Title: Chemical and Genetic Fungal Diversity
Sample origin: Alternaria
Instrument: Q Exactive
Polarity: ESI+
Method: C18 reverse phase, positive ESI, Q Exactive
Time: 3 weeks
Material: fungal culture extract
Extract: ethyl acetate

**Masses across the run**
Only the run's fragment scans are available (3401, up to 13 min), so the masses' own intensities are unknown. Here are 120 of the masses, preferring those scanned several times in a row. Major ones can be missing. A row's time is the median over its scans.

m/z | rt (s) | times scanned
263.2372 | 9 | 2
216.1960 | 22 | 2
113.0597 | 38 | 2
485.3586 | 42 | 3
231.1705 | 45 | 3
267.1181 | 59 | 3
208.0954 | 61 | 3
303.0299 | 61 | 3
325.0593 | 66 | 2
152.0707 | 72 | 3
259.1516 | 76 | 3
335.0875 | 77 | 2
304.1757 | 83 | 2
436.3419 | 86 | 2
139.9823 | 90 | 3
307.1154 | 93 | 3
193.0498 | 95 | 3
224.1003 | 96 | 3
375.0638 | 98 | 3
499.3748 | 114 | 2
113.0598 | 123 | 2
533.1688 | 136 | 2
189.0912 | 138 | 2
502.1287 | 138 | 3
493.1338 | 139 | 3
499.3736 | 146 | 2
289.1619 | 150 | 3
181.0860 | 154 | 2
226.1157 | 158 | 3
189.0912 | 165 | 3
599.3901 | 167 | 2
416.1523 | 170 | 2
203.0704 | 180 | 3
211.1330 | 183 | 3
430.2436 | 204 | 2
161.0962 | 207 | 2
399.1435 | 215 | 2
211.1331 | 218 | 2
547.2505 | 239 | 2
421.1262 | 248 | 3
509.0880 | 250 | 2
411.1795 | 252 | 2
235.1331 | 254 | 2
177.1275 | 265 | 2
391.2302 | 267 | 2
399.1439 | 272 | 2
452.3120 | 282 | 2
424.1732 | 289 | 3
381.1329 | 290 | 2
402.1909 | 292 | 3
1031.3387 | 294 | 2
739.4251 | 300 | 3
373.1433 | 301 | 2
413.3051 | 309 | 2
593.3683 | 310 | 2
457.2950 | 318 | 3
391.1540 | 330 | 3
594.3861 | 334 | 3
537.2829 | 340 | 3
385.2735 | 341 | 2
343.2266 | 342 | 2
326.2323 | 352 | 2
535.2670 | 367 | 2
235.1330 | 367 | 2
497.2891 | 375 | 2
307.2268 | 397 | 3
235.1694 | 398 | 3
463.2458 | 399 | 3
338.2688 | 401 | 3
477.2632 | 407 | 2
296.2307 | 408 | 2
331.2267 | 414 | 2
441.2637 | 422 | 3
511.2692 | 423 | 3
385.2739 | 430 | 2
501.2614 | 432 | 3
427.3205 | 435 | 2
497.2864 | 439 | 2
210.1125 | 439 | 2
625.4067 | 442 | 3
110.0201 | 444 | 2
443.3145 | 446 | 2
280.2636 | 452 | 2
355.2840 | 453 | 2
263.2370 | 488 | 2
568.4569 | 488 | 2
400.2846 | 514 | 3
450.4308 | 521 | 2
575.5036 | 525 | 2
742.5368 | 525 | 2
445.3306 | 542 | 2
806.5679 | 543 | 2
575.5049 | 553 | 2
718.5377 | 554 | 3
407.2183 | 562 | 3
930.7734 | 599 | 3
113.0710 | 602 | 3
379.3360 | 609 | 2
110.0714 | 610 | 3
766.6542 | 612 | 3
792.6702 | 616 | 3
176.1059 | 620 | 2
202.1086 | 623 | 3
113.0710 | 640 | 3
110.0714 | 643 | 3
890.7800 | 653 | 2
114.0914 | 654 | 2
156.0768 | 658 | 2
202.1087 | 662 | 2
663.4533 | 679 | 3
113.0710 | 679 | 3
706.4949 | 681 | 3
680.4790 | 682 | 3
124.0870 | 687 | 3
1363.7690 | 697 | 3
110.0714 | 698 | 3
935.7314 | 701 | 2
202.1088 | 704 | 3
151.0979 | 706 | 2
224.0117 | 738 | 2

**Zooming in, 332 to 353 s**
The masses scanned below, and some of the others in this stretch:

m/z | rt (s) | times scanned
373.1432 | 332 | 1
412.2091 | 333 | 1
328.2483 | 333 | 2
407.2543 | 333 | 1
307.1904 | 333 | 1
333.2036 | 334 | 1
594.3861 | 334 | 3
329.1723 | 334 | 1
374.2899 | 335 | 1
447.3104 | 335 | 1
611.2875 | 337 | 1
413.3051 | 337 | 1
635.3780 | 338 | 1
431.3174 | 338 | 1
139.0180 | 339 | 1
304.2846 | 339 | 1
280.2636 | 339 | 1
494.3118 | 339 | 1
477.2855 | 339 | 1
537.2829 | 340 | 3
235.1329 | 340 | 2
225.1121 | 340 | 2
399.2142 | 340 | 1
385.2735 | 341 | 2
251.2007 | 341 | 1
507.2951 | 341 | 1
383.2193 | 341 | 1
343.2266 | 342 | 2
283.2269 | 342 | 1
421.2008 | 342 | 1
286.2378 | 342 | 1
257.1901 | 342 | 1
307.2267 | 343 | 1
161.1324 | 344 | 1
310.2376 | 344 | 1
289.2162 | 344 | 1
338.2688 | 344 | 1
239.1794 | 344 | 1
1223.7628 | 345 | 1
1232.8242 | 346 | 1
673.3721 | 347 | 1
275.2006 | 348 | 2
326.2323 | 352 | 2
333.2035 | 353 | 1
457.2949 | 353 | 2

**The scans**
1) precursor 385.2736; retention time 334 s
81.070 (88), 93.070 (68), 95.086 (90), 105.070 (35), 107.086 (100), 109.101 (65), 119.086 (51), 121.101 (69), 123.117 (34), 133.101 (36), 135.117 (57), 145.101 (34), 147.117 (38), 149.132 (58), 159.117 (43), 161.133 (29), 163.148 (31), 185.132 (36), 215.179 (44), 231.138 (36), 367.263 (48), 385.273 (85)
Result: Composition C25H37O3+; not identified further.
Peak assignments:
- m/z 385.273 C25H37O3+ (precursor)
- m/z 367.263 C25H35O2+ (loss of H2O)
- m/z 231.138 C15H19O2+
- m/z 215.179 C16H23+
- m/z 185.132 C14H17+
- m/z 163.148 C12H19+
- m/z 161.133 C12H17+
- m/z 159.117 C12H15+
- m/z 149.132 C11H17+
- m/z 147.117 C11H15+
- m/z 145.101 C11H13+
- m/z 135.117 C10H15+
- m/z 133.101 C10H13+
- m/z 123.117 C9H15+
- m/z 121.101 C9H13+
- m/z 119.086 C9H11+
- m/z 109.101 C8H13+
- m/z 107.086 C8H11+
- m/z 105.070 C8H9+
- m/z 95.086 C7H11+
- m/z 93.070 C7H9+
- m/z 81.070 C6H9+

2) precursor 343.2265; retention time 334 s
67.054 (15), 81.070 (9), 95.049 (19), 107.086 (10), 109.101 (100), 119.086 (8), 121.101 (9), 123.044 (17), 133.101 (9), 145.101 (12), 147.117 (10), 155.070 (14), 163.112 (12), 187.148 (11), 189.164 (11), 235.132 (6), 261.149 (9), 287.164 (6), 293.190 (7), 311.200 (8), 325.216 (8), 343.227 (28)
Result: Composition C22H31O3+; not identified further.
Peak assignments:
- m/z 343.227 C22H31O3+ (precursor)
- m/z 325.216 C22H29O2+ (loss of H2O)
- m/z 311.200 C21H27O2+ (loss of CH4O)
- m/z 293.190 C21H25O+
- m/z 287.164 C18H23O3+ (loss of C4H8)
- m/z 261.149 C16H21O3+ (loss of C6H10)
- m/z 235.132 C14H19O3+
- m/z 189.164 C14H21+
- m/z 187.148 C14H19+
- m/z 163.112 C11H15O+
- m/z 155.070 C8H11O3+
- m/z 147.117 C11H15+
- m/z 145.101 C11H13+
- m/z 133.101 C10H13+
- m/z 123.044 C7H7O2+
- m/z 121.101 C9H13+
- m/z 119.086 C9H11+
- m/z 109.101 C8H13+
- m/z 107.086 C8H11+
- m/z 95.049 C6H7O+
- m/z 81.070 C6H9+
- m/z 67.054 C5H7+

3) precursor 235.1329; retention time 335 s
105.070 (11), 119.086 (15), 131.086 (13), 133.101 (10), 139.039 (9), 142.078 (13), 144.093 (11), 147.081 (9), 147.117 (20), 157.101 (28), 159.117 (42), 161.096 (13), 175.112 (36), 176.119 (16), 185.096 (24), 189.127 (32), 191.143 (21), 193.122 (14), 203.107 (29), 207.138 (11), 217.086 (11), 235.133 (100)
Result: Composition C14H19O3+; not identified further.
Peak assignments:
- m/z 235.133 C14H19O3+ (precursor)
- m/z 207.138 C13H19O2+ (loss of CO)
- m/z 203.107 C13H15O2+ (loss of CH4O)
- m/z 193.122 C12H17O2+ (loss of C2H2O)
- m/z 191.143 C13H19O+ (loss of CO2)
- m/z 189.127 C13H17O+ (loss of CH2O2)
- m/z 185.096 C13H13O+
- m/z 176.119 C12H16O+•
- m/z 175.112 C12H15O+ (loss of C2H4O2)
- m/z 161.096 C11H13O+ (loss of C3H6O2)
- m/z 159.117 C12H15+ (loss of C2H4O3)
- m/z 157.101 C12H13+ (loss of C2H6O3)
- m/z 147.117 C11H15+ (loss of C3H4O3)
- m/z 147.081 C10H11O+ (loss of C4H8O2)
- m/z 144.093 C11H12+•
- m/z 142.078 C11H10+•
- m/z 139.039 C7H7O3+ (loss of C7H12)
- m/z 133.101 C10H13+
- m/z 131.086 C10H11+
- m/z 119.086 C9H11+
- m/z 105.070 C8H9+

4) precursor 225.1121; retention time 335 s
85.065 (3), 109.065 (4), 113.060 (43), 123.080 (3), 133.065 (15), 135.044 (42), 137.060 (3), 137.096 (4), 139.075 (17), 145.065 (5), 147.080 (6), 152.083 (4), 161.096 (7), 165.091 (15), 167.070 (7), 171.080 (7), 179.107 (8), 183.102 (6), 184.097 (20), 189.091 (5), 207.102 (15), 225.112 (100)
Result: Composition C12H17O4+; not identified further.
Peak assignments:
- m/z 225.112 C12H17O4+ (precursor)
- m/z 207.102 C12H15O3+ (loss of H2O)
- m/z 189.091 C12H13O2+ (loss of 2 H2O)
- m/z 183.102 C10H15O3+ (loss of C2H2O)
- m/z 179.107 C11H15O2+ (loss of CH2O2)
- m/z 171.080 C12H11O+ (loss of 3 H2O)
- m/z 167.070 C9H11O3+ (loss of C3H6O)
- m/z 165.091 C10H13O2+ (loss of C2H4O2)
- m/z 161.096 C11H13O+ (loss of CH2O2 + H2O)
- m/z 147.080 C10H11O+ (loss of C2H6O3)
- m/z 145.065 C10H9O+
- m/z 139.075 C8H11O2+ (loss of C4H6O2)
- m/z 137.096 C9H13O+ (loss of C3H4O3)
- m/z 137.060 C8H9O2+ (loss of C4H8O2)
- m/z 135.044 C8H7O2+ (loss of C4H10O2)
- m/z 133.065 C9H9O+ (loss of C3H8O3)
- m/z 123.080 C8H11O+
- m/z 113.060 C6H9O2+
- m/z 109.065 C7H9O+
- m/z 85.065 C5H9O+

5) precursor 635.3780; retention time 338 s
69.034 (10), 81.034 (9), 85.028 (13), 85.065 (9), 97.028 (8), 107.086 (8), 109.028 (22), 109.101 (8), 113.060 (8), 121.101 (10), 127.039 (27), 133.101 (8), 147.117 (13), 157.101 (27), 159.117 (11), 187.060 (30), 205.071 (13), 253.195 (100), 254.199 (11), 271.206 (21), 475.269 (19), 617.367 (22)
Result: Likely formula C35H54O10 ([M+H]+, ion C35H55O10+).
Peak assignments:
- m/z 617.367 C35H53O9+ (loss of H2O)
- m/z 475.269 C27H39O7+
- m/z 271.206 C19H27O+
- m/z 253.195 C19H25+
- m/z 205.071 C8H13O6+
- m/z 187.060 C8H11O5+
- m/z 159.117 C12H15+
- m/z 157.101 C12H13+
- m/z 147.117 C11H15+
- m/z 133.101 C10H13+
- m/z 127.039 C6H7O3+
- m/z 121.101 C9H13+
- m/z 113.060 C6H9O2+
- m/z 109.101 C8H13+
- m/z 109.028 C6H5O2+
- m/z 107.086 C8H11+
- m/z 97.028 C5H5O2+
- m/z 85.065 C5H9O+
- m/z 85.028 C4H5O2+
- m/z 81.034 C5H5O+
- m/z 69.034 C4H5O+

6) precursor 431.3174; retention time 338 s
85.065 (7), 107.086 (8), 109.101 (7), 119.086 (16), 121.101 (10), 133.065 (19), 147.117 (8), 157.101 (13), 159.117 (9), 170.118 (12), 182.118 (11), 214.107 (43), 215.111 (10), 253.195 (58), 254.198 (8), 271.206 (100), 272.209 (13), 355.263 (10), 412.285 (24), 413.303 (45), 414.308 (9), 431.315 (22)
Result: Likely formula C27H42O4 ([M+H]+, ion C27H43O4+).
Peak assignments:
- m/z 431.315 C27H43O4+ (precursor)
- m/z 355.263 C24H35O2+ (loss of C3H8O2)
- m/z 271.206 C19H27O+
- m/z 253.195 C19H25+
- m/z 159.117 C12H15+
- m/z 157.101 C12H13+
- m/z 147.117 C11H15+
- m/z 133.065 C9H9O+
- m/z 121.101 C9H13+
- m/z 119.086 C9H11+
- m/z 109.101 C8H13+
- m/z 107.086 C8H11+
- m/z 85.065 C5H9O+

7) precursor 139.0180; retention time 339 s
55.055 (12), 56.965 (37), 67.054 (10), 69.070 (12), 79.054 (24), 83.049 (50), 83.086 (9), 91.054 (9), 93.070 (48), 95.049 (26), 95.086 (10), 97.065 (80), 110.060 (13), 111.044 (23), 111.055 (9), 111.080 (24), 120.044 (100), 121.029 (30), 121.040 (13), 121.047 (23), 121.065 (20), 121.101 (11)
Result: Likely calcium adduct ion: CaC4H7N2O+. A better scan would help confirm this.

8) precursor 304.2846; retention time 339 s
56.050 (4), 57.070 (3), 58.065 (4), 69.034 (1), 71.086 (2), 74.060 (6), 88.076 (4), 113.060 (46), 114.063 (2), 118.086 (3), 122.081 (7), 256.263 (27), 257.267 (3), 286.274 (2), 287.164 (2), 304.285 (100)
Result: Composition C17H38NO3+; not identified further. Likely class: Organonitrogen compounds.
Peak assignments:
- m/z 304.285 C17H38NO3+ (precursor)
- m/z 286.274 C17H36NO2+ (loss of H2O)
- m/z 256.263 C16H34NO+ (loss of CH4O2)
- m/z 122.081 C4H12NO3+
- m/z 118.086 C5H12NO2+
- m/z 113.060 C6H9O2+
- m/z 88.076 C4H10NO+
- m/z 74.060 C3H8NO+
- m/z 58.065 C3H8N+
- m/z 57.070 C4H9+
- m/z 56.050 C3H6N+

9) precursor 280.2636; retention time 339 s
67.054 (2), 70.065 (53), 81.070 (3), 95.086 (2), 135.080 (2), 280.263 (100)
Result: Composition C18H34NO+; not identified further.
Peak assignments:
- m/z 280.263 C18H34NO+ (precursor)
- m/z 135.080 C9H11O+
- m/z 95.086 C7H11+
- m/z 81.070 C6H9+
- m/z 70.065 C4H8N+

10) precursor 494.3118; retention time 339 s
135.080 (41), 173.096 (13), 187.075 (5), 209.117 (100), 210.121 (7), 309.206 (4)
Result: Likely CCCCOCCOCC(O)COc1ccc(C(C)(C)c2ccc(OCC(O)CO)cc2)cc1 (C27H40O7, [M+NH4]+). Likely class: Benzene and substituted derivatives.
Peak assignments:
- m/z 309.206 C18H29O4+
- m/z 209.117 C12H17O3+ (*C(C)(C)c1ccc(OCC(O)CO)cc1)
- m/z 187.075 C12H11O2+
- m/z 173.096 C12H13O+
- m/z 135.080 C9H11O+
Ranked candidates for C27H40O7 [M+NH4]+:
- CCCCOCCOCC(O)COc1ccc(C(C)(C)c2ccc(OCC(O)CO)cc2)cc1 (0.78)
- none of these (0.22)

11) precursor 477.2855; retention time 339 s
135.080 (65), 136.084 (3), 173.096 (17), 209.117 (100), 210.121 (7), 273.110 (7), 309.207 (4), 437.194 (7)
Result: Elutes with scan 10, and the two masses fit one molecule, C27H40O7, as [M+NH4]+ there and [M+H]+ here. Likely CCCCOCCOCC(O)COc1ccc(C(C)(C)c2ccc(OCC(O)CO)cc2)cc1 (C27H40O7, [M+H]+).
Peak assignments:
- m/z 209.117 C12H17O3+ (*C(C)(C)c1ccc(OCC(O)CO)cc1)
- m/z 173.096 C12H13O+
- m/z 135.080 C9H11O+
Ranked candidates for C27H40O7 [M+H]+:
- CCCCOCCOCC(O)COc1ccc(C(C)(C)c2ccc(OCC(O)CO)cc2)cc1 (0.74)
- none of these (0.26)

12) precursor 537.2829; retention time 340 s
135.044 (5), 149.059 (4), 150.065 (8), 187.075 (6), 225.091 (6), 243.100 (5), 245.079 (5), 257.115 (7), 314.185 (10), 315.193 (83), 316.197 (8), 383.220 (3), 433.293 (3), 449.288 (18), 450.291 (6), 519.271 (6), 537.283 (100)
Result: Likely formula C30H42O7 ([M+Na]+, ion C30H42NaO7+). A better scan would help confirm this.
Peak assignments:
- m/z 537.283 C30H42NaO7+ (precursor)
- m/z 519.271 C30H40NaO6+ (loss of H2O)
- m/z 315.193 C18H28NaO3+
- m/z 314.185 C18H27NaO3+•
- m/z 257.115 C14H18NaO3+
- m/z 245.079 C12H14NaO4+
- m/z 243.100 C13H16NaO3+
- m/z 225.091 C15H13O2+
- m/z 187.075 C12H11O2+
- m/z 149.059 C9H9O2+
- m/z 135.044 C8H7O2+
Ranked candidates for C30H42O7 [M+Na]+:
- Cucurbitacin I, CC(C)(O)C=CC(=O)C(C)(O)C1C(O)CC2(C)C3CC=C4C(C=C(O)C(=O)C4(C)C)C3(C)C(=O)CC12C (0.16)
- none of these (0.84)

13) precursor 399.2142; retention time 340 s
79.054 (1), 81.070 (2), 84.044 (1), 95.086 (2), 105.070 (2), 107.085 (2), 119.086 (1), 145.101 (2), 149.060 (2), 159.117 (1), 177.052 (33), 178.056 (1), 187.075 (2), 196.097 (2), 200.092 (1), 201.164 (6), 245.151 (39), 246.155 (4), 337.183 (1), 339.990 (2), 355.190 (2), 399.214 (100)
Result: Likely formula C22H32O5 ([M+Na]+, ion C22H32NaO5+).
Peak assignments:
- m/z 399.214 C22H32NaO5+ (precursor)
- m/z 245.151 C14H22NaO2+
- m/z 201.164 C15H21+
- m/z 187.075 C12H11O2+
- m/z 177.052 C8H10NaO3+
- m/z 149.060 C9H9O2+
- m/z 145.101 C11H13+
- m/z 107.085 C8H11+
- m/z 105.070 C8H9+
- m/z 95.086 C7H11+
- m/z 81.070 C6H9+

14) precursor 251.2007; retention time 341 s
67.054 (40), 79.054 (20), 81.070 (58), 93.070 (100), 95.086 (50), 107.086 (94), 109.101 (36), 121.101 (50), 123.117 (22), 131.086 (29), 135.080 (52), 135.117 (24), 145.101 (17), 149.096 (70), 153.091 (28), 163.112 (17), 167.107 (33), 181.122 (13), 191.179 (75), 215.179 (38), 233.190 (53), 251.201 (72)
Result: Composition C16H27O2+; not identified further. Likely class: Fatty Acyls.
Peak assignments:
- m/z 251.201 C16H27O2+ (precursor)
- m/z 233.190 C16H25O+ (loss of H2O)
- m/z 215.179 C16H23+ (loss of 2 H2O)
- m/z 191.179 C14H23+ (loss of C2H4O2)
- m/z 181.122 C11H17O2+ (loss of C5H10)
- m/z 167.107 C10H15O2+ (loss of C6H12)
- m/z 163.112 C11H15O+ (loss of C5H12O)
- m/z 153.091 C9H13O2+ (loss of C7H14)
- m/z 149.096 C10H13O+
- m/z 135.117 C10H15+
- m/z 135.080 C9H11O+
- m/z 131.086 C10H11+
- m/z 123.117 C9H15+
- m/z 121.101 C9H13+
- m/z 109.101 C8H13+
- m/z 107.086 C8H11+
- m/z 95.086 C7H11+
- m/z 93.070 C7H9+
- m/z 81.070 C6H9+
- m/z 79.054 C6H7+
- m/z 67.054 C5H7+

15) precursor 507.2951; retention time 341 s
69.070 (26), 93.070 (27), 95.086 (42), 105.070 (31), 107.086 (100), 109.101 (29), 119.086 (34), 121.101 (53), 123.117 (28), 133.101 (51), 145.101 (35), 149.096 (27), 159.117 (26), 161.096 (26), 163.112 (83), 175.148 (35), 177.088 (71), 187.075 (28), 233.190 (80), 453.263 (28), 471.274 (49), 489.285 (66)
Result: Composition C28H43O8+; not identified further.
Peak assignments:
- m/z 489.285 C28H41O7+ (loss of H2O)
- m/z 471.274 C28H39O6+ (loss of 2 H2O)
- m/z 453.263 C28H37O5+ (loss of 3 H2O)
- m/z 233.190 C16H25O+
- m/z 187.075 C12H11O2+
- m/z 175.148 C13H19+
- m/z 163.112 C11H15O+
- m/z 161.096 C11H13O+
- m/z 159.117 C12H15+
- m/z 149.096 C10H13O+
- m/z 145.101 C11H13+
- m/z 133.101 C10H13+
- m/z 123.117 C9H15+
- m/z 121.101 C9H13+
- m/z 119.086 C9H11+
- m/z 109.101 C8H13+
- m/z 107.086 C8H11+
- m/z 105.070 C8H9+
- m/z 95.086 C7H11+
- m/z 93.070 C7H9+
- m/z 69.070 C5H9+

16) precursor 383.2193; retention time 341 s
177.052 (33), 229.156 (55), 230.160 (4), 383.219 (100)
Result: Likely formula C22H32O4 ([M+Na]+, ion C22H32NaO4+).
Peak assignments:
- m/z 383.219 C22H32NaO4+ (precursor)
- m/z 229.156 C14H22NaO+
- m/z 177.052 C8H10NaO3+

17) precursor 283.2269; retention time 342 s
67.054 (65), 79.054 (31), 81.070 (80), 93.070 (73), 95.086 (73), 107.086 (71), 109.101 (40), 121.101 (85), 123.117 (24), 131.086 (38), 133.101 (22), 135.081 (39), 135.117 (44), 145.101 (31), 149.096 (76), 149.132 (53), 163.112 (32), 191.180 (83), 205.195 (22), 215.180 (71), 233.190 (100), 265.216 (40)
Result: Composition C17H31O3+; not identified further.
Peak assignments:
- m/z 265.216 C17H29O2+ (loss of H2O)
- m/z 233.190 C16H25O+
- m/z 215.180 C16H23+
- m/z 205.195 C15H25+ (loss of C2H6O3)
- m/z 191.180 C14H23+ (loss of C3H8O3)
- m/z 149.132 C11H17+
- m/z 149.096 C10H13O+
- m/z 145.101 C11H13+
- m/z 135.117 C10H15+
- m/z 135.081 C9H11O+
- m/z 133.101 C10H13+
- m/z 131.086 C10H11+
- m/z 123.117 C9H15+
- m/z 121.101 C9H13+
- m/z 109.101 C8H13+
- m/z 107.086 C8H11+
- m/z 95.086 C7H11+
- m/z 93.070 C7H9+
- m/z 81.070 C6H9+
- m/z 79.054 C6H7+
- m/z 67.054 C5H7+

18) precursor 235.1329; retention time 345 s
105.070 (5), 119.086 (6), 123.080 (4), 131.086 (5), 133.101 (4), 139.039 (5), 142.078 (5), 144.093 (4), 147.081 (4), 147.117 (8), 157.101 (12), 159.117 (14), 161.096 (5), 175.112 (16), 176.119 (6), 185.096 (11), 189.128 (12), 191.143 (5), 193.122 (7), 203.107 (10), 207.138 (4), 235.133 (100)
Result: Composition C14H19O3+; not identified further.
Peak assignments:
- m/z 235.133 C14H19O3+ (precursor)
- m/z 207.138 C13H19O2+ (loss of CO)
- m/z 203.107 C13H15O2+ (loss of CH4O)
- m/z 193.122 C12H17O2+ (loss of C2H2O)
- m/z 191.143 C13H19O+ (loss of CO2)
- m/z 189.128 C13H17O+ (loss of CH2O2)
- m/z 185.096 C13H13O+
- m/z 176.119 C12H16O+•
- m/z 175.112 C12H15O+ (loss of C2H4O2)
- m/z 161.096 C11H13O+ (loss of C3H6O2)
- m/z 159.117 C12H15+ (loss of C2H4O3)
- m/z 157.101 C12H13+ (loss of C2H6O3)
- m/z 147.117 C11H15+ (loss of C3H4O3)
- m/z 147.081 C10H11O+ (loss of C4H8O2)
- m/z 144.093 C11H12+•
- m/z 142.078 C11H10+•
- m/z 139.039 C7H7O3+ (loss of C7H12)
- m/z 133.101 C10H13+
- m/z 131.086 C10H11+
- m/z 123.080 C8H11O+
- m/z 119.086 C9H11+
- m/z 105.070 C8H9+

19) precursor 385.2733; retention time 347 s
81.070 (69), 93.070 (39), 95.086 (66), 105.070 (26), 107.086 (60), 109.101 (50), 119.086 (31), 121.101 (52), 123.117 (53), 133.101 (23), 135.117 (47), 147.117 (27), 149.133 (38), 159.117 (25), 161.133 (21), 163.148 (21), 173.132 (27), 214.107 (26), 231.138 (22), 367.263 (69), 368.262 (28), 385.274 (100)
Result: Composition C25H37O3+; not identified further.
Peak assignments:
- m/z 385.274 C25H37O3+ (precursor)
- m/z 367.263 C25H35O2+ (loss of H2O)
- m/z 231.138 C15H19O2+
- m/z 173.132 C13H17+
- m/z 163.148 C12H19+
- m/z 161.133 C12H17+
- m/z 159.117 C12H15+
- m/z 149.133 C11H17+
- m/z 147.117 C11H15+
- m/z 135.117 C10H15+
- m/z 133.101 C10H13+
- m/z 123.117 C9H15+
- m/z 121.101 C9H13+
- m/z 119.086 C9H11+
- m/z 109.101 C8H13+
- m/z 107.086 C8H11+
- m/z 105.070 C8H9+
- m/z 95.086 C7H11+
- m/z 93.070 C7H9+
- m/z 81.070 C6H9+

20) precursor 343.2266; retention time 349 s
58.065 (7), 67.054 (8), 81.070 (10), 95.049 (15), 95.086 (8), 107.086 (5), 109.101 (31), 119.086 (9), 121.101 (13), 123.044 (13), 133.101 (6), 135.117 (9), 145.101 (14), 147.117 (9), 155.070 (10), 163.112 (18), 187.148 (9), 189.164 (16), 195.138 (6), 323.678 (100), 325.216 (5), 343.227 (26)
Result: Composition C22H31O3+; not identified further.
Peak assignments:
- m/z 343.227 C22H31O3+ (precursor)
- m/z 325.216 C22H29O2+ (loss of H2O)
- m/z 195.138 C12H19O2+
- m/z 189.164 C14H21+
- m/z 187.148 C14H19+
- m/z 163.112 C11H15O+
- m/z 155.070 C8H11O3+
- m/z 147.117 C11H15+
- m/z 145.101 C11H13+
- m/z 135.117 C10H15+
- m/z 133.101 C10H13+
- m/z 123.044 C7H7O2+
- m/z 121.101 C9H13+
- m/z 119.086 C9H11+
- m/z 109.101 C8H13+
- m/z 107.086 C8H11+
- m/z 95.086 C7H11+
- m/z 95.049 C6H7O+
- m/z 81.070 C6H9+
- m/z 67.054 C5H7+

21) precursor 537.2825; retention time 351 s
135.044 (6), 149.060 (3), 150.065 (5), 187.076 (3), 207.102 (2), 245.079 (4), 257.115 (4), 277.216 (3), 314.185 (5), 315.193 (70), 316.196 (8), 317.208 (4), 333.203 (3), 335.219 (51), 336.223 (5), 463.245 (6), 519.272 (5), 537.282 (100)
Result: Best ion formula, uncertain: C30H42NaO7+.
Peak assignments:
- m/z 537.282 C30H42NaO7+ (precursor)
- m/z 519.272 C30H40NaO6+ (loss of H2O)
- m/z 463.245 C27H36NaO5+ (loss of C3H6O2)
- m/z 335.219 C18H32NaO4+
- m/z 333.203 C18H30NaO4+
- m/z 317.208 C18H30NaO3+
- m/z 315.193 C18H28NaO3+
- m/z 257.115 C14H18NaO3+
- m/z 245.079 C12H14NaO4+
- m/z 149.060 C9H9O2+
- m/z 135.044 C8H7O2+
Ranked candidates for C30H42O7 [M+Na]+:
- Cucurbitacin I, CC(C)(O)C=CC(=O)C(C)(O)C1C(O)CC2(C)C3CC=C4C(C=C(O)C(=O)C4(C)C)C3(C)C(=O)CC12C (0.12)
- none of these (0.88)

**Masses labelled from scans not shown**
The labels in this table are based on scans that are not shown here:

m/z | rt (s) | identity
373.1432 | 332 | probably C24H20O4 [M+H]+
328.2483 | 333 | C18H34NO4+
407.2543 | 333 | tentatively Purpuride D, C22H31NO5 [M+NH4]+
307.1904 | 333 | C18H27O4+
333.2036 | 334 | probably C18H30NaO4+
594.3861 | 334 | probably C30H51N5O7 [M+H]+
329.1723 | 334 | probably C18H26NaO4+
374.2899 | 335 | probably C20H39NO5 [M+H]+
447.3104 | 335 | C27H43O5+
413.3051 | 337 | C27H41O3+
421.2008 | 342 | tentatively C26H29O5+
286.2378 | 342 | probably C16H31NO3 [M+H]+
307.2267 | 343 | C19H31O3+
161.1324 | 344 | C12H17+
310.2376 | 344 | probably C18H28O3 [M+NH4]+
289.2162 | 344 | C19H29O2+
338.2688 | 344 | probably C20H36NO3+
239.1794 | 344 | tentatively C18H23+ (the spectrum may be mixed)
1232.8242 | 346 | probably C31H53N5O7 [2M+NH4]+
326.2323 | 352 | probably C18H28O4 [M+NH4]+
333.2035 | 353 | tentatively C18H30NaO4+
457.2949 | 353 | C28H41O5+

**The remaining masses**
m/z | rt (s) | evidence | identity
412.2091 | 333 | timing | probably [M+Na]+ of the molecule that gives 407.2543 (tentatively Purpuride D)
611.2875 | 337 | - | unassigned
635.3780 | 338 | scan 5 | probably C35H54O10 [M+H]+
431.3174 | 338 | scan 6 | probably C27H42O4 [M+H]+
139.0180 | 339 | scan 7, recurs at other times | probably a calcium adduct ion (perhaps background, or a peak's tail)
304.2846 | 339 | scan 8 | C17H38NO3+
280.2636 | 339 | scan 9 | C18H34NO+
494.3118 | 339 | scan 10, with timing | probably [M+NH4]+ of the molecule that gives 477.2855 (C27H40O7), usually a lab contaminant
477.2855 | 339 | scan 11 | likely CCCCOCCOCC(O)COc1ccc(C(C)(C)c2ccc(OCC(O)CO)cc2)cc1, C27H40O7 [M+H]+, usually a lab contaminant
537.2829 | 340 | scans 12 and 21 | probably C30H42O7 [M+Na]+
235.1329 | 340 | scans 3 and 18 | C14H19O3+
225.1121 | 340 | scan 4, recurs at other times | C12H17O4+ (perhaps background, or a peak's tail)
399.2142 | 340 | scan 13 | probably C22H32O5 [M+Na]+
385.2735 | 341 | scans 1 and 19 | C25H37O3+
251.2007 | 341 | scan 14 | C16H27O2+
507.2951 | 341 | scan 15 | C28H43O8+
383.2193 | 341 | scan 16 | probably C22H32O4 [M+Na]+
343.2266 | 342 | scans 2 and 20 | C22H31O3+
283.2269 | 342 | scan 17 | C17H31O3+
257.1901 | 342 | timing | probably [M+H-2H2O]+ of the molecule that gives 310.2376 (C18H28O3)
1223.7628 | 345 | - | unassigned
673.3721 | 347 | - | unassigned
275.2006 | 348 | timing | probably [M+H-H2O]+ of the molecule that gives 310.2376 (C18H28O3)

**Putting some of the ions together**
- At 333 s, 2 masses probably come from one molecule, tentatively Purpuride D (C22H31NO5): 407.2543 [M+NH4]+ and 412.2091 [M+Na]+.
- At 339 s, 2 masses probably come from one molecule, likely CCCCOCCOCC(O)COc1ccc(C(C)(C)c2ccc(OCC(O)CO)cc2)cc1 (C27H40O7), usually a lab contaminant: 477.2855 [M+H]+ and 494.3118 [M+NH4]+.
- At 344 s, 3 masses probably come from one molecule, C18H28O3: 310.2376 [M+NH4]+, 275.2006 [M+H-H2O]+ and 257.1901 [M+H-2H2O]+.